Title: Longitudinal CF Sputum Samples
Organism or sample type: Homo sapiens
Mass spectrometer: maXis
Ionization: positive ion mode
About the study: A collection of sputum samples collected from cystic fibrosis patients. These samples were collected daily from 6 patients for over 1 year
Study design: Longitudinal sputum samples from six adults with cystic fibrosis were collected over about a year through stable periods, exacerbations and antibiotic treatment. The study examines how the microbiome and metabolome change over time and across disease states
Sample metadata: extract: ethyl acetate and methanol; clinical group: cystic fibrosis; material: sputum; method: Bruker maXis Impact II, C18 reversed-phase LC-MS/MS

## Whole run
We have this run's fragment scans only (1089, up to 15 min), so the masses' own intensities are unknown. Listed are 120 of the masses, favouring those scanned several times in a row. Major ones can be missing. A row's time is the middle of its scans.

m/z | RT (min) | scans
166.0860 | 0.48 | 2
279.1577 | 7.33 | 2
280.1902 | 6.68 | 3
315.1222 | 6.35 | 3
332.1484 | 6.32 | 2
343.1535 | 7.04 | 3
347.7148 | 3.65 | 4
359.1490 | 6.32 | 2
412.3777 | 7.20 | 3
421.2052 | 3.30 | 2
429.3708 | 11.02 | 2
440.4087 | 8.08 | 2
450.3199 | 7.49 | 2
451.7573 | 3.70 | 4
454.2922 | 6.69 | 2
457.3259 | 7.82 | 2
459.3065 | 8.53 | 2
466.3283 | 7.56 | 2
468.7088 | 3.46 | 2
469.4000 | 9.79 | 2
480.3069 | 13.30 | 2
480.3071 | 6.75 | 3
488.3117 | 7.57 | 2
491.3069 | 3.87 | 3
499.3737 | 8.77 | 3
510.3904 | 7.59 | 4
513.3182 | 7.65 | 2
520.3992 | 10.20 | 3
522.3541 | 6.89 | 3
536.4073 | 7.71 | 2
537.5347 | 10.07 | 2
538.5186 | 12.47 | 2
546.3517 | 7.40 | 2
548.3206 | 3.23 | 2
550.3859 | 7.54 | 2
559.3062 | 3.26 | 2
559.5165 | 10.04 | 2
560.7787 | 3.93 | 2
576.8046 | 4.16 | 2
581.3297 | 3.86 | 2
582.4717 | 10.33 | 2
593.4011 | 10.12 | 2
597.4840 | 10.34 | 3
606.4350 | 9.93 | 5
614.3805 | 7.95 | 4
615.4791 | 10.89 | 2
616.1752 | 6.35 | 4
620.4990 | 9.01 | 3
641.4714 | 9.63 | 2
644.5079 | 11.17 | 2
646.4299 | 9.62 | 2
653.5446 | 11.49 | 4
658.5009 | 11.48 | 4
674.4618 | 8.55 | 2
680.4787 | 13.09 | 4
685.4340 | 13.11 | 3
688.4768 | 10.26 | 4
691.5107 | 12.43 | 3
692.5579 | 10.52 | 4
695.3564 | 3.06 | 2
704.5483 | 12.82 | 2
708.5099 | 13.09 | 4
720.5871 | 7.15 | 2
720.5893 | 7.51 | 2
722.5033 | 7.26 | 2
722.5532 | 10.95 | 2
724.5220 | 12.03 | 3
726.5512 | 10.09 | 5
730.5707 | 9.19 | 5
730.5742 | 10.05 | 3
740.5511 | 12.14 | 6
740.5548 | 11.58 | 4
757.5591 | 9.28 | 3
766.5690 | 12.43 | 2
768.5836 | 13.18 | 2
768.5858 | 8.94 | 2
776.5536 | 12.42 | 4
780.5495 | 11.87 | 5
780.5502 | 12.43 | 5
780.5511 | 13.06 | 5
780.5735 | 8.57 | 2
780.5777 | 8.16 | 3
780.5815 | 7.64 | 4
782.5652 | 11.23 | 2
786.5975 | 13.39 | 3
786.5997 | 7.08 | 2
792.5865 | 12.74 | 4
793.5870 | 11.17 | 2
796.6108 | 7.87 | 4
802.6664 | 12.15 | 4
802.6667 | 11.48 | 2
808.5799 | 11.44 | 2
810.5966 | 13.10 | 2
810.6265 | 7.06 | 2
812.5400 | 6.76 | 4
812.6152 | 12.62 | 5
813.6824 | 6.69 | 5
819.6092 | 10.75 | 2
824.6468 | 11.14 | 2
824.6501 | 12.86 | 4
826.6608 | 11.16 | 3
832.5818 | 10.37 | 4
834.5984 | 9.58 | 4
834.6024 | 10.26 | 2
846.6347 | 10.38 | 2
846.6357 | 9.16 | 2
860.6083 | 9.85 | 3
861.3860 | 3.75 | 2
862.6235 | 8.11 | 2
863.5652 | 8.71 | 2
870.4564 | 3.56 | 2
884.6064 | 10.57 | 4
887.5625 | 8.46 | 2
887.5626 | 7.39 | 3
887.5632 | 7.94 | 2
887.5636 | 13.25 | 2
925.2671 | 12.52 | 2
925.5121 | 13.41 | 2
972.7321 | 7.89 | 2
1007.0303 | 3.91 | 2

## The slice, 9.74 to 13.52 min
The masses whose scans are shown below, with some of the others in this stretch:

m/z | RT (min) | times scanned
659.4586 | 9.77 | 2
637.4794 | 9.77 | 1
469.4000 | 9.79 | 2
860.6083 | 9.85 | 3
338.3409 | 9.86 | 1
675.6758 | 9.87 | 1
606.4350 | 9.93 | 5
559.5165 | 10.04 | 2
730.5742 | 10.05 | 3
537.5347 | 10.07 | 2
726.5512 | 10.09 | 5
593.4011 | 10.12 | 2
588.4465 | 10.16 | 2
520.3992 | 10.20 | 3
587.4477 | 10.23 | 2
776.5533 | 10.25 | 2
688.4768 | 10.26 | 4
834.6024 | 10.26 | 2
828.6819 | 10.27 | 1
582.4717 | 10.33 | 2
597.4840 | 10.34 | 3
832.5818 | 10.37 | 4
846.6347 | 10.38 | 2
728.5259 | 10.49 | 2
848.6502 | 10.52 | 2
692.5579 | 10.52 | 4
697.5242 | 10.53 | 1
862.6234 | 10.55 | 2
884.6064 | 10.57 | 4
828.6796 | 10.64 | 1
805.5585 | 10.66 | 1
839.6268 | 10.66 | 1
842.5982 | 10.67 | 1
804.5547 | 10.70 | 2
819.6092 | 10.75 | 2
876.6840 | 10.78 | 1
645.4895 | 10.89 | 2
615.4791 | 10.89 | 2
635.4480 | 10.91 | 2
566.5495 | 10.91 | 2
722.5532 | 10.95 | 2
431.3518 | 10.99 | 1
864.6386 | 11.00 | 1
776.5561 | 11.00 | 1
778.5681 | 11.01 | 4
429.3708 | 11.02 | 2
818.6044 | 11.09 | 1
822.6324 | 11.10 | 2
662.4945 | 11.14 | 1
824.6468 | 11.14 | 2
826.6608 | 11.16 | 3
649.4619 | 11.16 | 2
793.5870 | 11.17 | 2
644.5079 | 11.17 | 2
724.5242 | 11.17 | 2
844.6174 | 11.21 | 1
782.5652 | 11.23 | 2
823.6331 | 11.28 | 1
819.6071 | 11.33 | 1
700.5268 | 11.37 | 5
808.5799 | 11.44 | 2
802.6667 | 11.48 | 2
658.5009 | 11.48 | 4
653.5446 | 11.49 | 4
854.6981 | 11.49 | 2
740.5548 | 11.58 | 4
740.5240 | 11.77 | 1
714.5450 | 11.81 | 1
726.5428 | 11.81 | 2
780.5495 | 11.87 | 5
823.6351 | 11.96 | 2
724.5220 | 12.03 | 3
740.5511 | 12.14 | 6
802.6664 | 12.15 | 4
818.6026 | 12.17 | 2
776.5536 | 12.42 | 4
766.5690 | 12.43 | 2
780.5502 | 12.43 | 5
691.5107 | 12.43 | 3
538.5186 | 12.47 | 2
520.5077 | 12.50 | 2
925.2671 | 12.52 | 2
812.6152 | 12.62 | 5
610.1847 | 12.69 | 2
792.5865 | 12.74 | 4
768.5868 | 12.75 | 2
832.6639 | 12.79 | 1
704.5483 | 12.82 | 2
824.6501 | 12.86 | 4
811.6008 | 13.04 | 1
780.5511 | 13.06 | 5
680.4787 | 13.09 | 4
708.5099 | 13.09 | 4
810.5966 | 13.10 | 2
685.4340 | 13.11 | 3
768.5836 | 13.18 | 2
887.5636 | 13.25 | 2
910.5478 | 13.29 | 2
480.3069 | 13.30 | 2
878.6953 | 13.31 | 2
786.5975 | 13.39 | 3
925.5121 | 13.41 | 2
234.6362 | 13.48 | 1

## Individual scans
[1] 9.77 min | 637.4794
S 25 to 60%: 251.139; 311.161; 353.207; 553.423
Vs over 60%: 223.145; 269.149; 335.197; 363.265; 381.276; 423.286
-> Tentative composition C36H65N2O7+. Another ion of the same compound would help confirm this. Confidence 0.58.
Peak formulas, by exact mass: 423.286 C23H39N2O5+; 363.265 C21H35N2O3+; 353.207 C18H29N2O5+; 335.197 C18H27N2O4+; 269.149 C13H21N2O4+; 251.139 C13H19N2O3+

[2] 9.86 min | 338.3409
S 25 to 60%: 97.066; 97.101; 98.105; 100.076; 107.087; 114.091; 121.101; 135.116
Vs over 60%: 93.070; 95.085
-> Ion formula C22H44NO+; adduct and structure open. Confidence 0.99.
Peak formulas, by exact mass: 135.116 C10H15+; 121.101 C9H13+; 114.091 C6H12NO+; 100.076 C5H10NO+; 97.101 C7H13+; 95.085 C7H11+; 93.070 C7H9+

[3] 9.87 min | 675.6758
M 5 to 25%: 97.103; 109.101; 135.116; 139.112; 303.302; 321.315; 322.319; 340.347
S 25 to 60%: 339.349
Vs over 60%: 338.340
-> Ion formula C44H87N2O2+; adduct and structure open. Confidence 0.99.
Peak formulas, by exact mass: 338.340 C22H44NO+; 321.315 C22H41O+; 303.302 C22H39+; 139.112 C9H15O+; 135.116 C10H15+; 109.101 C8H13+

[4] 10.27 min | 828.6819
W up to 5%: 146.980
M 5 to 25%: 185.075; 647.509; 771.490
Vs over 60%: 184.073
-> C48H95NO7P+; most likely C48H94NO7P as [M+H]+. No structure assigned. Confidence 0.91. Class: Glycerophospholipids.

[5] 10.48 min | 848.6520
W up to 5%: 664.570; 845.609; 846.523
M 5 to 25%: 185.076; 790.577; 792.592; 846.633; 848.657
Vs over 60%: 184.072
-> C50H91NO7P+; most likely C50H90NO7P as [M+H]+. No structure assigned. Confidence 0.91.

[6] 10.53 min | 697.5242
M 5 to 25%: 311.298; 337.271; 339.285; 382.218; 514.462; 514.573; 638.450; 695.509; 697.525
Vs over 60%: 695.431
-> Tentative composition C37H75N2NaO6P+.

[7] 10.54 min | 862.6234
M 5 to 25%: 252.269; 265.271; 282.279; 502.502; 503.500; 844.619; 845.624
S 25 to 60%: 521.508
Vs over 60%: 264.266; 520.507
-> Ion formula C46H88NO13+; adduct and structure open. This scan alone may not settle the call.

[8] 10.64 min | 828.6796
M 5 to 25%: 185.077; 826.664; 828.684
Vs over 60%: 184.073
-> C48H95NO7P+; most likely C48H94NO7P as [M+H]+. No structure assigned. Confidence 0.87.

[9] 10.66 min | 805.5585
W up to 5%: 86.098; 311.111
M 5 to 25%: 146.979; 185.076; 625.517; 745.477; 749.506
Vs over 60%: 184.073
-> Tentatively the lipid PC 38:7 (C46H78NO8P, [M+H]+). What was isolated is the M+1 isotope of that ion. Confidence 0.66.

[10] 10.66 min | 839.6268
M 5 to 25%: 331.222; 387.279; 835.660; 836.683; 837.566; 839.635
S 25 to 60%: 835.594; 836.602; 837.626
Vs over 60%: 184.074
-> C47H88N2O8P+; most likely C47H84NO8P as [M+NH4]+. No structure assigned.

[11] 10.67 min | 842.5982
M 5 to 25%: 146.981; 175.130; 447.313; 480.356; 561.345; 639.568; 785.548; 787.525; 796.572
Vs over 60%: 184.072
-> Tentative composition C48H86NNaO7P+. Another ion of the same compound would help confirm this. Confidence 0.52.
Peak formulas, by exact mass: 480.356 C26H52NNaO3P+; 146.981 C2H5NaO4P+

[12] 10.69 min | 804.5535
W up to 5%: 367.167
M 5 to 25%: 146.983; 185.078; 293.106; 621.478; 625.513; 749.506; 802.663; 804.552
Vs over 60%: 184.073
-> Probably PC 38:7, C46H78NO8P, as [M+H]+. This scan alone may not settle the call. Confidence 0.88.
Peak formulas, by exact mass: 804.552 precursor; 749.506 C43H74O8P+

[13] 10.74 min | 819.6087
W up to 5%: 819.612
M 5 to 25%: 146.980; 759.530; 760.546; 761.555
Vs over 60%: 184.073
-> Tentatively the lipid PC O-40:7 (C48H84NO7P, [M+H]+). What was isolated is the M+1 isotope of that ion. Confidence 0.61.

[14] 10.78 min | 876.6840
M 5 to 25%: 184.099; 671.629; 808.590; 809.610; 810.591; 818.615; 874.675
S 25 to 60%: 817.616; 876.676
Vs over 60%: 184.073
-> C52H95NO7P+; most likely C52H94NO7P as [M+H]+. No structure assigned. Confidence 0.75.
Peak formulas, by exact mass: 876.676 precursor; 818.615 C49H87O7P+•; 671.629 C45H83O3+

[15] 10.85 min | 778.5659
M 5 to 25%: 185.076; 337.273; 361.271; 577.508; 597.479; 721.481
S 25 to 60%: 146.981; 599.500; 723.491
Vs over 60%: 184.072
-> Tentative composition C45H79NO7P+. What was isolated is the M+2 isotope of that ion. Confidence 0.52.

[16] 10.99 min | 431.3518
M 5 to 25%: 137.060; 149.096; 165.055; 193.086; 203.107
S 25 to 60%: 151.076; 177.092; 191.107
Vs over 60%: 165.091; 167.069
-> Tentative composition C28H47O3+. This scan alone may not settle the call. Confidence 0.74.
Peak formulas, by exact mass: 191.107 C12H15O2+; 167.069 C9H11O3+; 165.091 C10H13O2+; 165.055 C9H9O3+; 151.076 C9H11O2+; 149.096 C10H13O+; 137.060 C8H9O2+

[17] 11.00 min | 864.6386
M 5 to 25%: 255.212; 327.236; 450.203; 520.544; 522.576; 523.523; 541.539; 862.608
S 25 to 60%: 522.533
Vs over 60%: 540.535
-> C46H90NO13+; most likely C46H89NO13 as [M+H]+. No structure assigned.

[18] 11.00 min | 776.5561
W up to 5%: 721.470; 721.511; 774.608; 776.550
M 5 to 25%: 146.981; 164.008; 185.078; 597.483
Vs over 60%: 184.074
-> Tentative composition C45H79NO7P+. This scan alone may not settle the call. Confidence 0.73.
Peak formulas, by exact mass: 776.550 precursor; 597.483 C32H70O7P+

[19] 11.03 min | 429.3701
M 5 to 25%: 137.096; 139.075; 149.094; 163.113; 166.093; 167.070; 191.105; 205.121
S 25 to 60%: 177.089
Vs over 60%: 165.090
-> Ion formula C29H49O2+; adduct and structure open. This scan alone may not settle the call. Confidence 0.95.
Peak formulas, by exact mass: 205.121 C13H17O2+; 165.090 C10H13O2+; 139.075 C8H11O2+; 137.096 C9H13O+

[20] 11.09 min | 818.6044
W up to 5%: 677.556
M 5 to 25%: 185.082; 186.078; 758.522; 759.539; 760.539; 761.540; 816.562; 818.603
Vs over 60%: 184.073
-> C48H85NO7P+; most likely C48H84NO7P as [M+H]+. No structure assigned. Confidence 0.75. Class: Glycerophospholipids.

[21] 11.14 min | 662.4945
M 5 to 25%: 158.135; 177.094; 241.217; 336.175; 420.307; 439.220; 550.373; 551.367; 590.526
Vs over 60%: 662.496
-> Tentative composition C37H69NNaO7+. Another ion of the same compound would help confirm this.

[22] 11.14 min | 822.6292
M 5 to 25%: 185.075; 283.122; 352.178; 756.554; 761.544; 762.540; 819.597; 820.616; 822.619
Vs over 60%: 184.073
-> Tentative composition C46H90NNaO7P+. Another ion of the same compound would help confirm this. Confidence 0.85.

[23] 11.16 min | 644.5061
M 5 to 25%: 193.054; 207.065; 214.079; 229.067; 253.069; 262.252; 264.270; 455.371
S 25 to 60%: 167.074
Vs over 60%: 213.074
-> Tentative composition C36H70NO8+. This scan alone may not settle the call.

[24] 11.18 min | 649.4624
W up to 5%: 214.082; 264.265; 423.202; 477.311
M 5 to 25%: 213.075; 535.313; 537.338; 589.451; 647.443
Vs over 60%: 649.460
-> Tentative composition C36H66NaO8+. Another ion of the same compound would help confirm this.

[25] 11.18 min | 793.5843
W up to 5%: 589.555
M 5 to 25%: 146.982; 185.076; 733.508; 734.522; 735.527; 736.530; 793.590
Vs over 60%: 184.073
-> Tentative composition C45H82N2O7P+. Another ion of the same compound would help confirm this. Confidence 0.67.
Peak formulas, by exact mass: 793.590 precursor; 735.527 C43H76O7P+

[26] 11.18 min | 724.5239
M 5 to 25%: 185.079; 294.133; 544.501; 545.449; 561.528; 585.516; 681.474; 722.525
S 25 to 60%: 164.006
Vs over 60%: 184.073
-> Tentative composition C41H75NO7P+. Confidence 0.75.
Peak formulas, by exact mass: 681.474 C38H68NO7P+•

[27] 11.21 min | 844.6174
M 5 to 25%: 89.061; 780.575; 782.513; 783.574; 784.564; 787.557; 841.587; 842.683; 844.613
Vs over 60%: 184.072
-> Ion formula C48H88NNaO7P+; adduct and structure open. Another ion of the same compound would help confirm this. Confidence 0.91.
Peak formulas, by exact mass: 844.613 precursor; 787.557 C45H81NaO7P+

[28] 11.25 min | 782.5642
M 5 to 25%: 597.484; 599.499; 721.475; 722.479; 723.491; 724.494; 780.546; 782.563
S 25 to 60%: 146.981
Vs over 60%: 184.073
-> Tentative composition C44H81NO8P+. Confidence 0.70.
Peak formulas, by exact mass: 782.563 precursor; 723.491 C41H72O8P+

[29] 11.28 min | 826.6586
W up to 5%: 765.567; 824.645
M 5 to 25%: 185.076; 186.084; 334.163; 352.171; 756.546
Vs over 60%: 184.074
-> Tentative composition C48H91NO7P+. What was isolated is the M+2 isotope of that ion.

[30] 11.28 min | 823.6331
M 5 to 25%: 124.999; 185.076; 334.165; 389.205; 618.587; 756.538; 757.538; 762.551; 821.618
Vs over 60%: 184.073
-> Probably SM 42:5;O3, C47H87N2O7P, as [M+H]+. Confidence 0.75.

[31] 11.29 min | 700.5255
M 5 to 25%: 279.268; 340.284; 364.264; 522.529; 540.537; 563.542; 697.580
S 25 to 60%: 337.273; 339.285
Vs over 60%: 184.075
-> C39H75NO7P+; most likely C39H74NO7P as [M+H]+. No structure assigned. Confidence 0.75.
Peak formulas, by exact mass: 340.284 C20H38NO3+; 337.273 C21H37O3+; 279.268 C19H35O+

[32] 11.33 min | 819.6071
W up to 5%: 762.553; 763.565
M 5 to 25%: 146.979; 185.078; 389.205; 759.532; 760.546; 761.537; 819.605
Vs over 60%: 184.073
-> Tentatively the lipid PC O-40:7 (C48H84NO7P, [M+H]+). What was isolated is the M+1 isotope of that ion. Confidence 0.69.

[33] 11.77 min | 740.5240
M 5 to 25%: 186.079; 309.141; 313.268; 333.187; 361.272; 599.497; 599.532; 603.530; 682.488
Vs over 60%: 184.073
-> Precursor ion composition C41H75NO8P+; no structure assigned.
Peak formulas, by exact mass: 603.530 C39H71O4+; 361.272 C23H37O3+

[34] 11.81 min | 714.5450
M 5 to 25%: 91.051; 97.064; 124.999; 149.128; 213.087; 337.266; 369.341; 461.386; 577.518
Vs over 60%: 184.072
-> ether phosphatidylcholine; PC O-32:3; C40H76NO7P; [M+H]+.
Peak formulas, by exact mass: 577.518 C37H69O4+; 213.087 C7H18O5P+; 124.999 C2H6O4P+; 97.064 C6H9O+

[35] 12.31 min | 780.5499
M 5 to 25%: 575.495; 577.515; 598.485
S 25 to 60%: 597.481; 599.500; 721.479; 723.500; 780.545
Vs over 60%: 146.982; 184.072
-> Ion formula C42H80NNaO8P+; adduct and structure open. Confidence 0.98.
Peak formulas, by exact mass: 780.545 precursor; 721.479 C39H71NaO8P+; 146.982 C2H5NaO4P+

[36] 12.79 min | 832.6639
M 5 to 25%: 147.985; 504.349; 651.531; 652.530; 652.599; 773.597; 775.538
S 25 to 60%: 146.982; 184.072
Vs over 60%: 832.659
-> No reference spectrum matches. No formula scored well. Losses from the precursor: C6H12O6 to 652.599.

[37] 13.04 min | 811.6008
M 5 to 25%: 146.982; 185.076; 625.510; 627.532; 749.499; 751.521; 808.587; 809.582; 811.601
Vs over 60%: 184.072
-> Probably PC 38:4, C46H84NO8P, as [M+H]+. What was isolated is the M+1 isotope of that ion. Confidence 0.81.

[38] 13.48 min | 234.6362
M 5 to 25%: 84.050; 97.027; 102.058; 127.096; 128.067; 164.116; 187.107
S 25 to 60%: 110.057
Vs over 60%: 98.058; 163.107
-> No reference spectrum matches. No formula scored well.

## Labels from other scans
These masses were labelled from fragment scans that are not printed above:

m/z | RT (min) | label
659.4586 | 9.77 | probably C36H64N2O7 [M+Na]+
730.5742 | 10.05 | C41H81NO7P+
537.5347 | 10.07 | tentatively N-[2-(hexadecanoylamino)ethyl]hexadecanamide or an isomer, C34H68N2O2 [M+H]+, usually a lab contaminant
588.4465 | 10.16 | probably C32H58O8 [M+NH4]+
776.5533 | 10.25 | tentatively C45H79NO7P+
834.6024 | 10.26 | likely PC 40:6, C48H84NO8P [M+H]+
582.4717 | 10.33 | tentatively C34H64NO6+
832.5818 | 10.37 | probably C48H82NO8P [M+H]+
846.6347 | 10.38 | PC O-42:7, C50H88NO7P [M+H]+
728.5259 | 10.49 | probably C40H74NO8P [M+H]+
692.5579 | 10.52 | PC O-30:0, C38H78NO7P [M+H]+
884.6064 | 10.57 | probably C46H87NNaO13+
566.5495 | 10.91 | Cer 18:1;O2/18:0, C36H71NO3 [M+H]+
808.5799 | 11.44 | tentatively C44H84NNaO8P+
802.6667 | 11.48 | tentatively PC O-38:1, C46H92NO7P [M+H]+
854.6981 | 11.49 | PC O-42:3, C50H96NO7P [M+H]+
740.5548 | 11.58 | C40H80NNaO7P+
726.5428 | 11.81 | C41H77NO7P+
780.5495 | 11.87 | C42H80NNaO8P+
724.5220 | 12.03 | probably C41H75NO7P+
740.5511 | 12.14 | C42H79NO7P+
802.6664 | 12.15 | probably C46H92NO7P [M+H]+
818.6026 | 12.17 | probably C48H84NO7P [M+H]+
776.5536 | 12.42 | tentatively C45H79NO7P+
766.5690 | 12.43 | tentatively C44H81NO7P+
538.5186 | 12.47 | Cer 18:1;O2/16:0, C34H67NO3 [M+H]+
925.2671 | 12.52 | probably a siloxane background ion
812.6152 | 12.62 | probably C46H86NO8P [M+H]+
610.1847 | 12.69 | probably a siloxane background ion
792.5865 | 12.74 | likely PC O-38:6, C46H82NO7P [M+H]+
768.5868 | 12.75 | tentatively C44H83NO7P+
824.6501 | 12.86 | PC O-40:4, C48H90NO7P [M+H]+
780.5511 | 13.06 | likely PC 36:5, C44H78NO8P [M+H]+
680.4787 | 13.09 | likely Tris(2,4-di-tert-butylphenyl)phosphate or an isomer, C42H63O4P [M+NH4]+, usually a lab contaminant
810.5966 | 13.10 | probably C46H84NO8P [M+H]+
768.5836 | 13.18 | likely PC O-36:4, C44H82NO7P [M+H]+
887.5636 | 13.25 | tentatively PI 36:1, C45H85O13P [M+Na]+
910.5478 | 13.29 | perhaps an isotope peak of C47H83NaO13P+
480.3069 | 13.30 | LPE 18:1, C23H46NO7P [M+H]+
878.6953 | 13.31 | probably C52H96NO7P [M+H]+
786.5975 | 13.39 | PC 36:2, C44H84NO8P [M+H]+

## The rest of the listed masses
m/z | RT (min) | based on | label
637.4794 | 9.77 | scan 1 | tentatively C36H65N2O7+
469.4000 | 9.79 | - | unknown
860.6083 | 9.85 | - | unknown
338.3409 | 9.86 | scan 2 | C22H44NO+
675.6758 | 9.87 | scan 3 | C44H87N2O2+
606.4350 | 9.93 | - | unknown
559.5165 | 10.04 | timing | probably [M+Na]+ of the molecule that gives 537.5347 (tentatively N-[2-(hexadecanoylamino)ethyl]hexadecanamide or an isomer), usually a lab contaminant
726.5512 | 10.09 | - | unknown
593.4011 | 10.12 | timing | probably [M+Na]+ of the molecule that gives 588.4465 (C32H58O8)
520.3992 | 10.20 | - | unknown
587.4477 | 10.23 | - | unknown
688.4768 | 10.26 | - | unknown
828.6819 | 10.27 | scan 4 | probably C48H94NO7P [M+H]+
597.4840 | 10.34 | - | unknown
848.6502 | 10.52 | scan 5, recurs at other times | probably C50H90NO7P [M+H]+ (perhaps background, or a peak's tail)
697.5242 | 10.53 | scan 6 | tentatively C37H75N2NaO6P+
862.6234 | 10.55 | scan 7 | probably C46H88NO13+
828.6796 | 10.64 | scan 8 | probably C48H94NO7P [M+H]+
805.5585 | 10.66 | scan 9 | perhaps an isotope peak of C46H79NO8P+
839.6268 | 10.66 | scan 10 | probably C47H84NO8P [M+NH4]+
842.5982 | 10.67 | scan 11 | tentatively C48H86NNaO7P+
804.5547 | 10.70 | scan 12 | likely PC 38:7, C46H78NO8P [M+H]+
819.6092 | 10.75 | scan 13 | perhaps an isotope peak of C48H85NO7P+
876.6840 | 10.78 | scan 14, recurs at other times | probably C52H94NO7P [M+H]+ (perhaps background, or a peak's tail)
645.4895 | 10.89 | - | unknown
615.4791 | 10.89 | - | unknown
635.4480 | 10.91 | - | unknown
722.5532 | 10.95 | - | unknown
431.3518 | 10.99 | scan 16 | tentatively C28H47O3+
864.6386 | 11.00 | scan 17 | probably C46H89NO13 [M+H]+
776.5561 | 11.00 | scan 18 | tentatively C45H79NO7P+
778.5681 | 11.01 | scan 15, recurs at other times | perhaps an isotope peak of C45H79NO7P+ (perhaps background, or a peak's tail)
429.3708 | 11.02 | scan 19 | probably C29H49O2+
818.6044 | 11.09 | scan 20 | probably C48H84NO7P [M+H]+
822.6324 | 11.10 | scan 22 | tentatively C46H90NNaO7P+
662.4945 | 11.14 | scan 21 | tentatively C37H69NNaO7+
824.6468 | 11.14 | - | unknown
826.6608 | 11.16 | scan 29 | perhaps an isotope peak of C48H91NO7P+
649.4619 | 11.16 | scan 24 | tentatively C36H66NaO8+
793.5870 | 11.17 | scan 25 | tentatively C45H82N2O7P+
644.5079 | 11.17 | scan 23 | tentatively C36H70NO8+
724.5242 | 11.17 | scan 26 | tentatively C41H75NO7P+
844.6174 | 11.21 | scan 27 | probably C48H88NNaO7P+
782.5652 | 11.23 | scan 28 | tentatively C44H81NO8P+
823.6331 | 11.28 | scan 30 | likely SM 42:5;O3, C47H87N2O7P [M+H]+
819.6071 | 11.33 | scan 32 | perhaps an isotope peak of C48H85NO7P+
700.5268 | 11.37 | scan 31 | probably C39H74NO7P [M+H]+
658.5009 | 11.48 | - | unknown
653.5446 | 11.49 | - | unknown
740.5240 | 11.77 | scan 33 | C41H75NO8P+
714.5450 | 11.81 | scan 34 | PC O-32:3, C40H76NO7P [M+H]+
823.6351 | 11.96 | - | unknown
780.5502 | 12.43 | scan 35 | C42H80NNaO8P+
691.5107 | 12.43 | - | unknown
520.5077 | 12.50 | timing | probably [M+H-H2O]+ of the molecule that gives 538.5186 (Cer 18:1;O2/16:0)
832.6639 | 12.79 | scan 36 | unknown
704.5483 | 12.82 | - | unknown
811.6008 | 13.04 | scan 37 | perhaps an isotope peak of C46H85NO8P+
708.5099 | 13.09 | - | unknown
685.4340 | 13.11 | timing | probably [M+Na]+ of the molecule that gives 680.4787 (likely Tris(2,4-di-tert-butylphenyl)phosphate or an isomer), usually a lab contaminant
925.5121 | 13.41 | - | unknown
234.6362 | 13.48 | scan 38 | unknown

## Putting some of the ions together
- At 10.07 min, 2 masses probably come from one molecule, tentatively N-[2-(hexadecanoylamino)ethyl]hexadecanamide or an isomer (C34H68N2O2), usually a lab contaminant: 537.5347 [M+H]+ and 559.5165 [M+Na]+.
- At 10.16 min, 2 masses probably come from one molecule, C32H58O8: 588.4465 [M+NH4]+ and 593.4011 [M+Na]+.
- At 12.47 min, 2 masses probably come from one molecule, Cer 18:1;O2/16:0 (C34H67NO3): 538.5186 [M+H]+ and 520.5077 [M+H-H2O]+.
- At 13.09 min, 2 masses probably come from one molecule, likely Tris(2,4-di-tert-butylphenyl)phosphate or an isomer (C42H63O4P), usually a lab contaminant: 680.4787 [M+NH4]+ and 685.4340 [M+Na]+.